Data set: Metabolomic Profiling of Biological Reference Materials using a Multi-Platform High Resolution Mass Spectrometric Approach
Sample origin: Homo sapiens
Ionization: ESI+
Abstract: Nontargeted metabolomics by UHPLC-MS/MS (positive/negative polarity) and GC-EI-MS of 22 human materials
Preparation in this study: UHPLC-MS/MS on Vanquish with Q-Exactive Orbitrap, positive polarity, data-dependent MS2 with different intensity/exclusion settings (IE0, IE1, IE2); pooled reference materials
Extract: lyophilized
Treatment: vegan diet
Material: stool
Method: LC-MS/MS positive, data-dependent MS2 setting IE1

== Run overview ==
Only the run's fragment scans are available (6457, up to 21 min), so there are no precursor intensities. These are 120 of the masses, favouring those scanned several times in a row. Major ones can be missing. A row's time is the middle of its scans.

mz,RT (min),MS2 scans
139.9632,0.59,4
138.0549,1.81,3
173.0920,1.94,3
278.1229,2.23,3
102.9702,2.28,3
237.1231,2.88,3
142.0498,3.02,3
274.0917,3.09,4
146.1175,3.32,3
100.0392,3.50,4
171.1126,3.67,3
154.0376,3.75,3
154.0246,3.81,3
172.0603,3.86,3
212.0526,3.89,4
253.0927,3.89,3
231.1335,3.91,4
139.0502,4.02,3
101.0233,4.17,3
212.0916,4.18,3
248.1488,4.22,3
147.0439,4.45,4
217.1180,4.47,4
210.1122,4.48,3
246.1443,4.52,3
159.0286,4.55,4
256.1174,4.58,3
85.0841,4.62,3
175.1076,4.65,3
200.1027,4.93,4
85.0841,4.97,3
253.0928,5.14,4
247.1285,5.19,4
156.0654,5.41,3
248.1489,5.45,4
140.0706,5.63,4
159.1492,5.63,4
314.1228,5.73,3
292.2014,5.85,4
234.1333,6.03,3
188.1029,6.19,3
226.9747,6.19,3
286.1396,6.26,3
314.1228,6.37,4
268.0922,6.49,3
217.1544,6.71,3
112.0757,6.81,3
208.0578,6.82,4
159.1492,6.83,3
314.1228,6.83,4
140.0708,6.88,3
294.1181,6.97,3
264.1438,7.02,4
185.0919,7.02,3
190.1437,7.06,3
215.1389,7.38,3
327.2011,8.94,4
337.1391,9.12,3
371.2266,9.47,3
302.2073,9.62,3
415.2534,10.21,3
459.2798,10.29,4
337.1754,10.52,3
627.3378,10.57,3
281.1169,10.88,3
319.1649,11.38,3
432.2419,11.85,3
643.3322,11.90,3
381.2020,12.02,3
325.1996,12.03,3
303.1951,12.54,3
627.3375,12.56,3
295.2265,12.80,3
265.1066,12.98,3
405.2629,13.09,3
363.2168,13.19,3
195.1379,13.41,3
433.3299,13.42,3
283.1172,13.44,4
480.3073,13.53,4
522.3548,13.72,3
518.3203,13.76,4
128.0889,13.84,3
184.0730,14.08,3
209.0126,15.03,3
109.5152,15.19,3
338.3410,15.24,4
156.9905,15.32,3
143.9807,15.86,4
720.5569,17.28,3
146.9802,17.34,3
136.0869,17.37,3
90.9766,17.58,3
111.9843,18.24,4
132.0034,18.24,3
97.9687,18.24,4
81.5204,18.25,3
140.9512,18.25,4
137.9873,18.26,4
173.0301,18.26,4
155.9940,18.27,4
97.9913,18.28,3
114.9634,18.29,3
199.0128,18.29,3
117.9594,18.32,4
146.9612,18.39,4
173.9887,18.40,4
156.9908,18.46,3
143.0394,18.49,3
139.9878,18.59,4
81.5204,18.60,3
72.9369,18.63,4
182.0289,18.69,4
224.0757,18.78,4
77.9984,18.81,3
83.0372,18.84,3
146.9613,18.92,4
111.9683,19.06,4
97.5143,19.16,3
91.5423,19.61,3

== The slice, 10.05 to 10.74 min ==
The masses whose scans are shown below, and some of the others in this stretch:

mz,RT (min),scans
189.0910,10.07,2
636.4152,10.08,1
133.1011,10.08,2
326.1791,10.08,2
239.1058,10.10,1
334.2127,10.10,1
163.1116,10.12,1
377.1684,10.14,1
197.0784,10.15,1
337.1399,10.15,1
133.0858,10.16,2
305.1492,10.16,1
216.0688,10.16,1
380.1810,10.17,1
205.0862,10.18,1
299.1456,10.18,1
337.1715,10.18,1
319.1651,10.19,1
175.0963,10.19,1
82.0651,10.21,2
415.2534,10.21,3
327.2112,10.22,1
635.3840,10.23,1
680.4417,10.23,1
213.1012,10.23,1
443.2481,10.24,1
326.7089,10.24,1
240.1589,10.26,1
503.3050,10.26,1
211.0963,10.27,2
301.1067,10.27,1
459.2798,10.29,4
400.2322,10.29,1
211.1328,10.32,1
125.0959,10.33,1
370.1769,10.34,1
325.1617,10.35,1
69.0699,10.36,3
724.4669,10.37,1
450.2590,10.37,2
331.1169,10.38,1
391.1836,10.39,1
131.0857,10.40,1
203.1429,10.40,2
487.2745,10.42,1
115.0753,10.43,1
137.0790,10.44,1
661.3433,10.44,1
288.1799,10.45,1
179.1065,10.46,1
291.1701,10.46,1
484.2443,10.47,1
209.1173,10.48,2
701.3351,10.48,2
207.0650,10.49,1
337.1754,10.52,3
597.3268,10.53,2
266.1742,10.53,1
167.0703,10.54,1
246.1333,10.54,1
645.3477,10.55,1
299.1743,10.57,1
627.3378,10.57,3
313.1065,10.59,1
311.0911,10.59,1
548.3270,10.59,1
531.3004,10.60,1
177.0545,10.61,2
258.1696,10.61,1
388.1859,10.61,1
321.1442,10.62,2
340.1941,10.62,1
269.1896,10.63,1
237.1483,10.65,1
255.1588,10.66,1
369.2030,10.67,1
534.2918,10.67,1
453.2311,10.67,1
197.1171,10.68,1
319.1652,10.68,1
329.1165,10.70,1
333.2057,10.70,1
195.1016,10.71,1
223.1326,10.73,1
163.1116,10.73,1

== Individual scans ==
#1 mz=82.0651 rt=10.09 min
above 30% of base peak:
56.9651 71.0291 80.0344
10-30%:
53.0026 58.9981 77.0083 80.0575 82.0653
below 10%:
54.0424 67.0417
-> Ion formula C5H8N+; adduct and structure open. This ion alone may not settle the call. Some main peaks are unassigned, so the spectrum may be mixed.

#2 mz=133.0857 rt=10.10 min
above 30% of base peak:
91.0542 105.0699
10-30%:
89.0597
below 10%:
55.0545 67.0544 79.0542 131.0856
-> Ion formula C6H13O3+; adduct and structure open. Possibly formed in the source. Some main peaks are unassigned, so the spectrum may be mixed.

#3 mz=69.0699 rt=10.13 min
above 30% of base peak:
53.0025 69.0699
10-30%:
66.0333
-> Tentative composition C5H9+. This scan alone may not settle the call.

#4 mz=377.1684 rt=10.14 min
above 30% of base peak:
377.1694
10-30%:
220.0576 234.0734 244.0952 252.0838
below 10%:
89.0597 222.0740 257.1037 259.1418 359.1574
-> Tentative composition C17H26N2NaO6+. This ion alone may not settle the call.
Assigned peaks:
377.1694: precursor
359.1574: C17H24N2NaO5+ (loss of H2O)
259.1418: C13H20N2NaO2+
257.1037: C15H15NO3+•
252.0838: C10H15NNaO5+
244.0952: C12H15NNaO3+
234.0734: C10H13NNaO4+
222.0740: C9H13NNaO4+
220.0576: C9H11NNaO4+
89.0597: C4H9O2+

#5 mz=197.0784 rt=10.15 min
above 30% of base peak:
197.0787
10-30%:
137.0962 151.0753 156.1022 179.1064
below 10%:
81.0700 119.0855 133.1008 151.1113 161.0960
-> Tentative composition C8H14NaO4+. This ion alone may not settle the call.

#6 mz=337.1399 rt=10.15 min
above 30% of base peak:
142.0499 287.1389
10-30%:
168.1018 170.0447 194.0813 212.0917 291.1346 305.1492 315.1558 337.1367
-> Tentative composition C16H21N2O6+. This ion alone may not settle the call.
Assigned peaks:
337.1367: precursor
291.1346: C15H19N2O4+ (loss of CH2O2)
212.0917: C10H14NO4+
194.0813: C10H12NO3+
170.0447: C7H8NO4+
168.1018: C9H14NO2+
142.0499: C6H8NO3+

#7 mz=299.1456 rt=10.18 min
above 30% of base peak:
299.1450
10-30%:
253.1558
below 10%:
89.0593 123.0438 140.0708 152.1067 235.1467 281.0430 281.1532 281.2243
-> Low-mass fragments fit 152.1067 C9H14NO+, 89.0593 C4H9O2+. No formula scored well. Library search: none.

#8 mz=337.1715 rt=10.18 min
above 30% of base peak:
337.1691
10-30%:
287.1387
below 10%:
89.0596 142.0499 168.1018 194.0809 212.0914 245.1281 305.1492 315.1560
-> Low-mass fragments fit 142.0499 C6H8NO3+, 89.0596 C4H9O2+. No formula scored well. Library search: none.

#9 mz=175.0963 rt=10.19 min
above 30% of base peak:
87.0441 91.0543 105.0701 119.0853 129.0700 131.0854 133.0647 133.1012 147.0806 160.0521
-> Ion formula C8H15O4+; adduct and structure open. This ion alone may not settle the call.

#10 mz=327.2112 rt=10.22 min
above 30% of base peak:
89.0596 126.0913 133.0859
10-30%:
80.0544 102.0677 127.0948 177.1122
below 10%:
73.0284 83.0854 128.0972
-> Low-mass fragments fit 133.0859 C6H13O3+, 126.0913 C7H12NO+, 89.0596 C4H9O2+, 83.0854 C6H11+, 73.0284 C3H5O2+. No formula scored well. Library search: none.

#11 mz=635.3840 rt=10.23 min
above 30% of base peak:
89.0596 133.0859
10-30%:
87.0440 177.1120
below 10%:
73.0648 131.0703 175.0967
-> Likely HO-PEG14-OH, OCCOCCOCCOCCOCCOCCOCCOCCOCCOCCOCCOCCOCCOCCO (C28H58O15, [M+H]+). Class: Organooxygen compounds.
Assigned peaks:
177.1120: C8H17O4+ (piece *CCOCCOCCOCCO)
133.0859: C6H13O3+ (piece *CCOCCOCCO)
131.0703: C6H11O3+
89.0596: C4H9O2+ (piece *CCOCCO)
87.0440: C4H7O2+
Ranked candidates for C28H58O15 [M+H]+:
HO-PEG14-OH, OCCOCCOCCOCCOCCOCCOCCOCCOCCOCCOCCOCCOCCOCCO: 83%
none of these: 17%

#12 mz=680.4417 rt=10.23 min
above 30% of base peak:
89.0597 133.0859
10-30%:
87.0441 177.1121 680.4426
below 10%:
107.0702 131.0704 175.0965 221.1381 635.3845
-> Likely formula C30H62O15 ([M+NH4]+, ion C30H66NO15+). Class: Organooxygen compounds.
Assigned peaks:
680.4426: precursor
635.3845: C28H59O15+ (loss of C2H7N)
221.1381: C10H21O5+
177.1121: C8H17O4+
133.0859: C6H13O3+
131.0704: C6H11O3+
89.0597: C4H9O2+
87.0441: C4H7O2+
Ranked candidates for C30H62O15 [M+NH4]+:
CCOCCOCCOCCOCCOCCOCCOCCOCCOCCOCCOCCOCCOCCOCCO: 43%
OCCOCCOCCOCCOCCOCCOCCCCOCCOCCOCCOCCOCCOCCOCCO: 17%
none of these: 40%

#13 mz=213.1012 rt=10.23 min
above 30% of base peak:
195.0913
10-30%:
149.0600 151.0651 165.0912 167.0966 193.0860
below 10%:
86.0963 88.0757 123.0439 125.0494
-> Precursor loses H2O to 195.0913, CH2O2 to 167.0966. Ranked ion formulas (unconfirmed): C5H17N4O3S+ 0.74. Top candidate: [M+H]+ of C5H16N4O3S. Assuming C5H17N4O3S+: assigned ions: 195.0913 C5H15N4O2S+, 167.0966 C4H15N4OS+, 88.0757 C4H10NO+. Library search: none.

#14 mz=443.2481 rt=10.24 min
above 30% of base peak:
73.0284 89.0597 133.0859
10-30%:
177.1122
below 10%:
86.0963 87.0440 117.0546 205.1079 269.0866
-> Likely formula C19H38O11 ([M+H]+, ion C19H39O11+).
Assigned peaks:
177.1122: C8H17O4+
133.0859: C6H13O3+
89.0597: C4H9O2+
73.0284: C3H5O2+
Ranked candidates for C19H38O11 [M+H]+:
O=COCCOCCOCCOCCOCCOCCOCCOCCOCCO (in silico): 17%
O=C(O)CCOCCOCCOCCOCCOCCOCCOCCOCCO: 5%
none of these: 78%

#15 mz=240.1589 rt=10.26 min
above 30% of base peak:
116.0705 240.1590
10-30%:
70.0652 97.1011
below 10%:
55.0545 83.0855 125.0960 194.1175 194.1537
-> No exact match. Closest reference: 3-hydroxylauroyl proline, CCCCCCCCCC(O)CC(=O)N1CCCC1C(=O)O ([M+H-H2O]+ 296.2220), shifted by -56.0626 (-C4H8). (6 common, 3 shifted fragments) Ion formula C13H22NO3+. Treat the relationship as a lead only.
Assigned peaks:
240.1590: precursor
194.1537: C12H20NO+ (loss of CH2O2)
125.0960: C8H13O+
116.0705: C5H10NO2+
97.1011: C7H13+
83.0855: C6H11+
70.0652: C4H8N+
55.0545: C4H7+

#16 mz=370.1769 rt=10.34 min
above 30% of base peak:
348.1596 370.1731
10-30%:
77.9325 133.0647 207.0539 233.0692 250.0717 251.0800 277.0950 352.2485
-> No formula scored well. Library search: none.

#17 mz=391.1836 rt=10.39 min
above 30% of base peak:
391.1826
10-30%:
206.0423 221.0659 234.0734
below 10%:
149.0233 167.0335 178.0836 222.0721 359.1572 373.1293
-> Ranked ion formulas (unconfirmed): C18H28N2NaO6+ 0.24. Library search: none.

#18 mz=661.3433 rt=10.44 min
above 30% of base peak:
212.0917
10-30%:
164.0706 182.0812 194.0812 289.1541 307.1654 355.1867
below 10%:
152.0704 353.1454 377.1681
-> Low-mass fragments fit 152.0704 C8H10NO2+. Ranked ion formulas (unconfirmed): C33H49N4O10+ 0.14. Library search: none.

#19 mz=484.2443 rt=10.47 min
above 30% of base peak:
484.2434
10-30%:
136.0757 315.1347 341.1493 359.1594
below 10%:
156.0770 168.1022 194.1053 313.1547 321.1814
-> Ion formula C26H34N3O6+; adduct and structure open.
Assigned peaks:
484.2434: precursor
359.1594: C19H23N2O5+
341.1493: C19H21N2O4+
321.1814: C17H25N2O4+
315.1347: C17H19N2O4+
313.1547: C18H21N2O3+
194.1053: C10H14N2O2+•
168.1022: C9H14NO2+
156.0770: C6H10N3O2+
136.0757: C8H10NO+

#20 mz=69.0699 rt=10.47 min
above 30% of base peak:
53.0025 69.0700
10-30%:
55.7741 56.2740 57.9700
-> Tentative composition C5H9+. This scan alone may not settle the call.

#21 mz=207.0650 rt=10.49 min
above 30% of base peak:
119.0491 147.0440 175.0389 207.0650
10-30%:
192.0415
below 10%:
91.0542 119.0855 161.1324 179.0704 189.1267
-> Level 2: Sinapic acid | C11H12O5 | [M+H-H2O]+ | COc1cc(C=CC(=O)O)cc(OC)c1O. Belongs to Phenylpropanoids and polyketides / Cinnamic acids and derivatives.
Assigned peaks:
207.0650: precursor
192.0415: C10H8O4+•
179.0704: C10H11O3+ (loss of CO)
175.0389: C10H7O3+ (loss of CH4O)
147.0440: C9H7O2+ coumaroyl acylium
119.0491: C8H7O+ (loss of C3H4O3)
91.0542: C7H7+ benzyl/tropylium

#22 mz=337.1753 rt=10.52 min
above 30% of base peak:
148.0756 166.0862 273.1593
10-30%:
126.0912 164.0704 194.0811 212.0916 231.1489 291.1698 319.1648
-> Likely formula C17H24N2O5 ([M+H]+, ion C17H25N2O5+).
Assigned peaks:
319.1648: C17H23N2O4+ (loss of H2O)
291.1698: C16H23N2O3+ (loss of CH2O2)
273.1593: C16H21N2O2+ (loss of CH2O2 + H2O)
231.1489: C14H19N2O+
212.0916: C10H14NO4+
194.0811: C10H12NO3+
166.0862: C9H12NO2+
164.0704: C9H10NO2+
148.0756: C9H10NO+
126.0912: C7H12NO+

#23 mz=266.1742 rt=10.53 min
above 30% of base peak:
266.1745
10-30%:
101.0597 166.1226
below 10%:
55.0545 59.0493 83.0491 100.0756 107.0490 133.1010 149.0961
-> Ion formula C15H24NO3+; adduct and structure open.
Assigned peaks:
266.1745: precursor
166.1226: C10H16NO+
149.0961: C10H13O+
133.1010: C10H13+
101.0597: C5H9O2+
83.0491: C5H7O+
55.0545: C4H7+

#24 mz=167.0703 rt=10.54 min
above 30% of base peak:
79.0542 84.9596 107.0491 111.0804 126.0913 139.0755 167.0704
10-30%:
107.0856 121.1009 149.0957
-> Ion formula C9H11O3+; adduct and structure open.
Assigned peaks:
167.0704: precursor
139.0755: C8H11O2+ (loss of CO)
111.0804: C7H11O+ (loss of C2O2)
107.0491: C7H7O+ (loss of C2H4O2)
79.0542: C6H7+ (loss of C3H4O3)

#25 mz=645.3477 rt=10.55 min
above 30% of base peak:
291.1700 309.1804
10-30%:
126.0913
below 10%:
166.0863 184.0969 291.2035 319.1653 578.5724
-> Low-mass fragments fit 166.0863 C9H12NO2+, 126.0913 C7H12NO+. No formula scored well. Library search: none.

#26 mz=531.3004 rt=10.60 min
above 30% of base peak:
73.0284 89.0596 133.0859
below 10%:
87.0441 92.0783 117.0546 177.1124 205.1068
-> Tentative composition C23H47O13+.
Assigned peaks:
205.1068: C9H17O5+
177.1124: C8H17O4+
133.0859: C6H13O3+
117.0546: C5H9O3+
89.0596: C4H9O2+
87.0441: C4H7O2+
73.0284: C3H5O2+
Ranked candidates for C23H46O13 [M+H]+:
O=C(O)CCOCCOCCOCCOCCOCCOCCOCCOCCOCCOCCO: 11%
O=COCCOCCOCCOCCOCCOCCOCCOCCOCCOCCOCCO (in silico): 7%
COC(=O)COCCOCCOCCOCCOCCOCCOCCOCCOCCOCCO: 6%
none of these: 76%

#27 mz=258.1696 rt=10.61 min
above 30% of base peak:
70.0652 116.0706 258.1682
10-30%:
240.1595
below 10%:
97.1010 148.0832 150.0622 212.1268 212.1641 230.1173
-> Likely formula C13H23NO4 ([M+H]+, ion C13H24NO4+). Class: Carboxylic acids and derivatives.
Assigned peaks:
258.1682: precursor
240.1595: C13H22NO3+ (loss of H2O)
212.1641: C12H22NO2+ (loss of CH2O2)
116.0706: C5H10NO2+
97.1010: C7H13+
70.0652: C4H8N+
Ranked candidates for C13H23NO4 [M+H]+:
CCCCCC(O)CC(=O)N1CCCC1C(=O)O (in silico): 15%
none of these: 85%

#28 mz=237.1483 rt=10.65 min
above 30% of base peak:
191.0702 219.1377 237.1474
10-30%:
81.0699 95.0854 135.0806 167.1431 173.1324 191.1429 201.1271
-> Ion formula C14H21O3+; adduct and structure open.
Assigned peaks:
237.1474: precursor
219.1377: C14H19O2+ (loss of H2O)
201.1271: C14H17O+ (loss of 2 H2O)
191.1429: C13H19O+ (loss of CH2O2)
173.1324: C13H17+ (loss of CH2O2 + H2O)
167.1431: C11H19O+ (loss of C3H2O2)
135.0806: C9H11O+
95.0854: C7H11+
81.0699: C6H9+

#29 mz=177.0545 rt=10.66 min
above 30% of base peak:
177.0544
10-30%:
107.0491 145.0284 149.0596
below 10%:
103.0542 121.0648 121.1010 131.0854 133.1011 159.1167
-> Likely formula C10H8O3 ([M+H]+, ion C10H9O3+).
Assigned peaks:
177.0544: precursor
149.0596: C9H9O2+ (loss of CO)
145.0284: C9H5O2+ (loss of CH4O)
121.0648: C8H9O+ (loss of C2O2)
107.0491: C7H7O+ (loss of C3H2O2)
103.0542: C8H7+ (loss of C2H2O3)
Ranked candidates for C10H8O3 [M+H]+:
4-Methylumbelliferone, Cc1cc(=O)oc2cc(O)ccc12: 7%
3-[2-[(E)-3-oxoprop-1-enyl]furan-3-yl]prop-2-enal, O=CC=Cc1ccoc1C=CC=O: 5%
4,6-dimethyl-1-benzofuran-2,3-dione, Cc1cc(C)c2c(c1)OC(=O)C2=O: 4%
none of these: 84%

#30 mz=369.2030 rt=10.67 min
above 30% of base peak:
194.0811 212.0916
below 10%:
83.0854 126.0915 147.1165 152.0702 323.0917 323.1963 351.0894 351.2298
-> Ion formula C21H30NaO4+; adduct and structure open. This ion alone may not settle the call. Some main peaks are unassigned, so the spectrum may be mixed.

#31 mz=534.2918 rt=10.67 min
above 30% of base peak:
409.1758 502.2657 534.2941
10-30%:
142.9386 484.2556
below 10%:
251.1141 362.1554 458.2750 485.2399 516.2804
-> Precursor loses CH4O to 502.2657. No formula scored well. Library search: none.

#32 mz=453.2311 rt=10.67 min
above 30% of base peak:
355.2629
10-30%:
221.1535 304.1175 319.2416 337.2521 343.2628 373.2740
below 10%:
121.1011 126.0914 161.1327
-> Precursor loses SO3 to 373.2740. Low-mass fragments fit 161.1327 C12H17+, 126.0914 C7H12NO+, 121.1011 C9H13+. Ranked ion formulas (unconfirmed): C25H33N4O2S+ 0.14. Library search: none.

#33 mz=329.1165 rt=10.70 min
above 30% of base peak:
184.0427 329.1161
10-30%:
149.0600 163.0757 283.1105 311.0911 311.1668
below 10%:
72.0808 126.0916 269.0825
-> Precursor loses CH2O2 to 283.1105. Ranked ion formulas (unconfirmed): C14H21N2O5S+ 0.79. Top candidate: [M+H]+ of C14H20N2O5S. Assuming C14H21N2O5S+: assigned product ions: 283.1105 C13H19N2O3S+, 184.0427 C8H10NO2S+, 163.0757 C10H11O2+, 149.0600 C9H9O2+, 126.0916 C7H12NO+, 72.0808 C4H10N+. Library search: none.

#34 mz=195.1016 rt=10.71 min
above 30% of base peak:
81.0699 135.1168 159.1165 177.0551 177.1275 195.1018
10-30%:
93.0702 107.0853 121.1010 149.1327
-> Ion formula C11H15O3+; adduct and structure open.
Assigned peaks:
195.1018: precursor
121.1010: C9H13+ (loss of C2H2O3)
107.0853: C8H11+ (loss of C3H4O3)
93.0702: C7H9+
81.0699: C6H9+

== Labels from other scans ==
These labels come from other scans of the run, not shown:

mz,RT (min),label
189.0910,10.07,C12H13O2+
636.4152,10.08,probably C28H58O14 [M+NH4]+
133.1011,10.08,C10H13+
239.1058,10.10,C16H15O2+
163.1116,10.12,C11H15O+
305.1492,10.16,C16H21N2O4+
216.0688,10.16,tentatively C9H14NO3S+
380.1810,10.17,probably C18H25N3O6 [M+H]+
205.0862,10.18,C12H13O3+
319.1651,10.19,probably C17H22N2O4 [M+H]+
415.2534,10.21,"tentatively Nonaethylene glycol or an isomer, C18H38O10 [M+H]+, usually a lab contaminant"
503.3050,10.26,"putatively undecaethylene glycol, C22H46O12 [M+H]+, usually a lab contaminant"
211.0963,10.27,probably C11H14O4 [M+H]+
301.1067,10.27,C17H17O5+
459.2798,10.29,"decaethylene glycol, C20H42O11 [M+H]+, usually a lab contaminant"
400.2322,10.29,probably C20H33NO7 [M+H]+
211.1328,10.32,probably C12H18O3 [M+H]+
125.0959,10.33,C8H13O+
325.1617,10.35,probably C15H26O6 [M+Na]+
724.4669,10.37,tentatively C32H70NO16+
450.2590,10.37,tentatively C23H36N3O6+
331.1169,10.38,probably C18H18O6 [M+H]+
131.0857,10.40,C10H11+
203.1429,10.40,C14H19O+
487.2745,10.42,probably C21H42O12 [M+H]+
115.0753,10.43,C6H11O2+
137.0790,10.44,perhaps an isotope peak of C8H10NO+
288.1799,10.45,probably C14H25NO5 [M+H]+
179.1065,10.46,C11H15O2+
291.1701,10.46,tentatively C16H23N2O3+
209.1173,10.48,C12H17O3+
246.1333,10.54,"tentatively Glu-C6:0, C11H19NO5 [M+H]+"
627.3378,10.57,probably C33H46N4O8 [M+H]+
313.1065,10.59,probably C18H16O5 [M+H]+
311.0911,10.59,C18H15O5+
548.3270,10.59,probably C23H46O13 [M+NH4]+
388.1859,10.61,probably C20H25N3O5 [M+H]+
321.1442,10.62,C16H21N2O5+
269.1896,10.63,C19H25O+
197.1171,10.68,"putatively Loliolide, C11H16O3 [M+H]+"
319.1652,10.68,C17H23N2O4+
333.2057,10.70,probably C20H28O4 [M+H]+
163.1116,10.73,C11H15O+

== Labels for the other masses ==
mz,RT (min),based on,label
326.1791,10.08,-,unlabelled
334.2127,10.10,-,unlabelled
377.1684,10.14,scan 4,tentatively C17H26N2NaO6+
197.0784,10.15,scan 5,tentatively C8H14NaO4+
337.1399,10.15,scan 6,tentatively C16H21N2O6+
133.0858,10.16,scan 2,probably C6H13O3+ (the spectrum may be mixed)
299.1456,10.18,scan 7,unlabelled
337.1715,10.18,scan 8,unlabelled
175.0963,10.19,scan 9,probably C8H15O4+
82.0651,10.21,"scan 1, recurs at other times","probably C5H8N+ (the spectrum may be mixed) (perhaps background, or a peak's tail)"
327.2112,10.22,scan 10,unlabelled
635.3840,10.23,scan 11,"likely HO-PEG14-OH, C28H58O15 [M+H]+, usually a lab contaminant"
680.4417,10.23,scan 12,probably C30H62O15 [M+NH4]+
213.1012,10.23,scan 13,unlabelled
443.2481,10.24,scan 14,probably C19H38O11 [M+H]+
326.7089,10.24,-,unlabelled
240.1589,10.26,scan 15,C13H22NO3+
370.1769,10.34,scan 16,unlabelled
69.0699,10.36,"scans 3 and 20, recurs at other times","tentatively C5H9+ (perhaps background, or a peak's tail)"
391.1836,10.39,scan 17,unlabelled
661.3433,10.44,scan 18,unlabelled
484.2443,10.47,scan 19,C26H34N3O6+
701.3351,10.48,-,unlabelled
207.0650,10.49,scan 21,"putatively Sinapic acid, C11H12O5 [M+H-H2O]+"
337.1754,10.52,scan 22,probably C17H24N2O5 [M+H]+
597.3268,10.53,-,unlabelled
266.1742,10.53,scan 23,C15H24NO3+
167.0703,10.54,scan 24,C9H11O3+
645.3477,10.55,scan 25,unlabelled
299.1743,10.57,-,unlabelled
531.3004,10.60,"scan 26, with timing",probably [M+H]+ of the molecule that gives 548.3270 (C23H46O13)
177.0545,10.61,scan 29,probably C10H8O3 [M+H]+
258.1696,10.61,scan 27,probably C13H23NO4 [M+H]+
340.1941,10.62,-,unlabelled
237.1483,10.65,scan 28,C14H21O3+
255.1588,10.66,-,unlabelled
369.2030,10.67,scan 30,probably C21H30NaO4+ (the spectrum may be mixed)
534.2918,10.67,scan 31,unlabelled
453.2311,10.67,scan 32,unlabelled
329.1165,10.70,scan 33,unlabelled
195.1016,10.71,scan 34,C11H15O3+
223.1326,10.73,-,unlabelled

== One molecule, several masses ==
- At 10.59 min, 2 masses probably come from one molecule, C23H46O13: 548.3270 [M+NH4]+ and 531.3004 [M+H]+.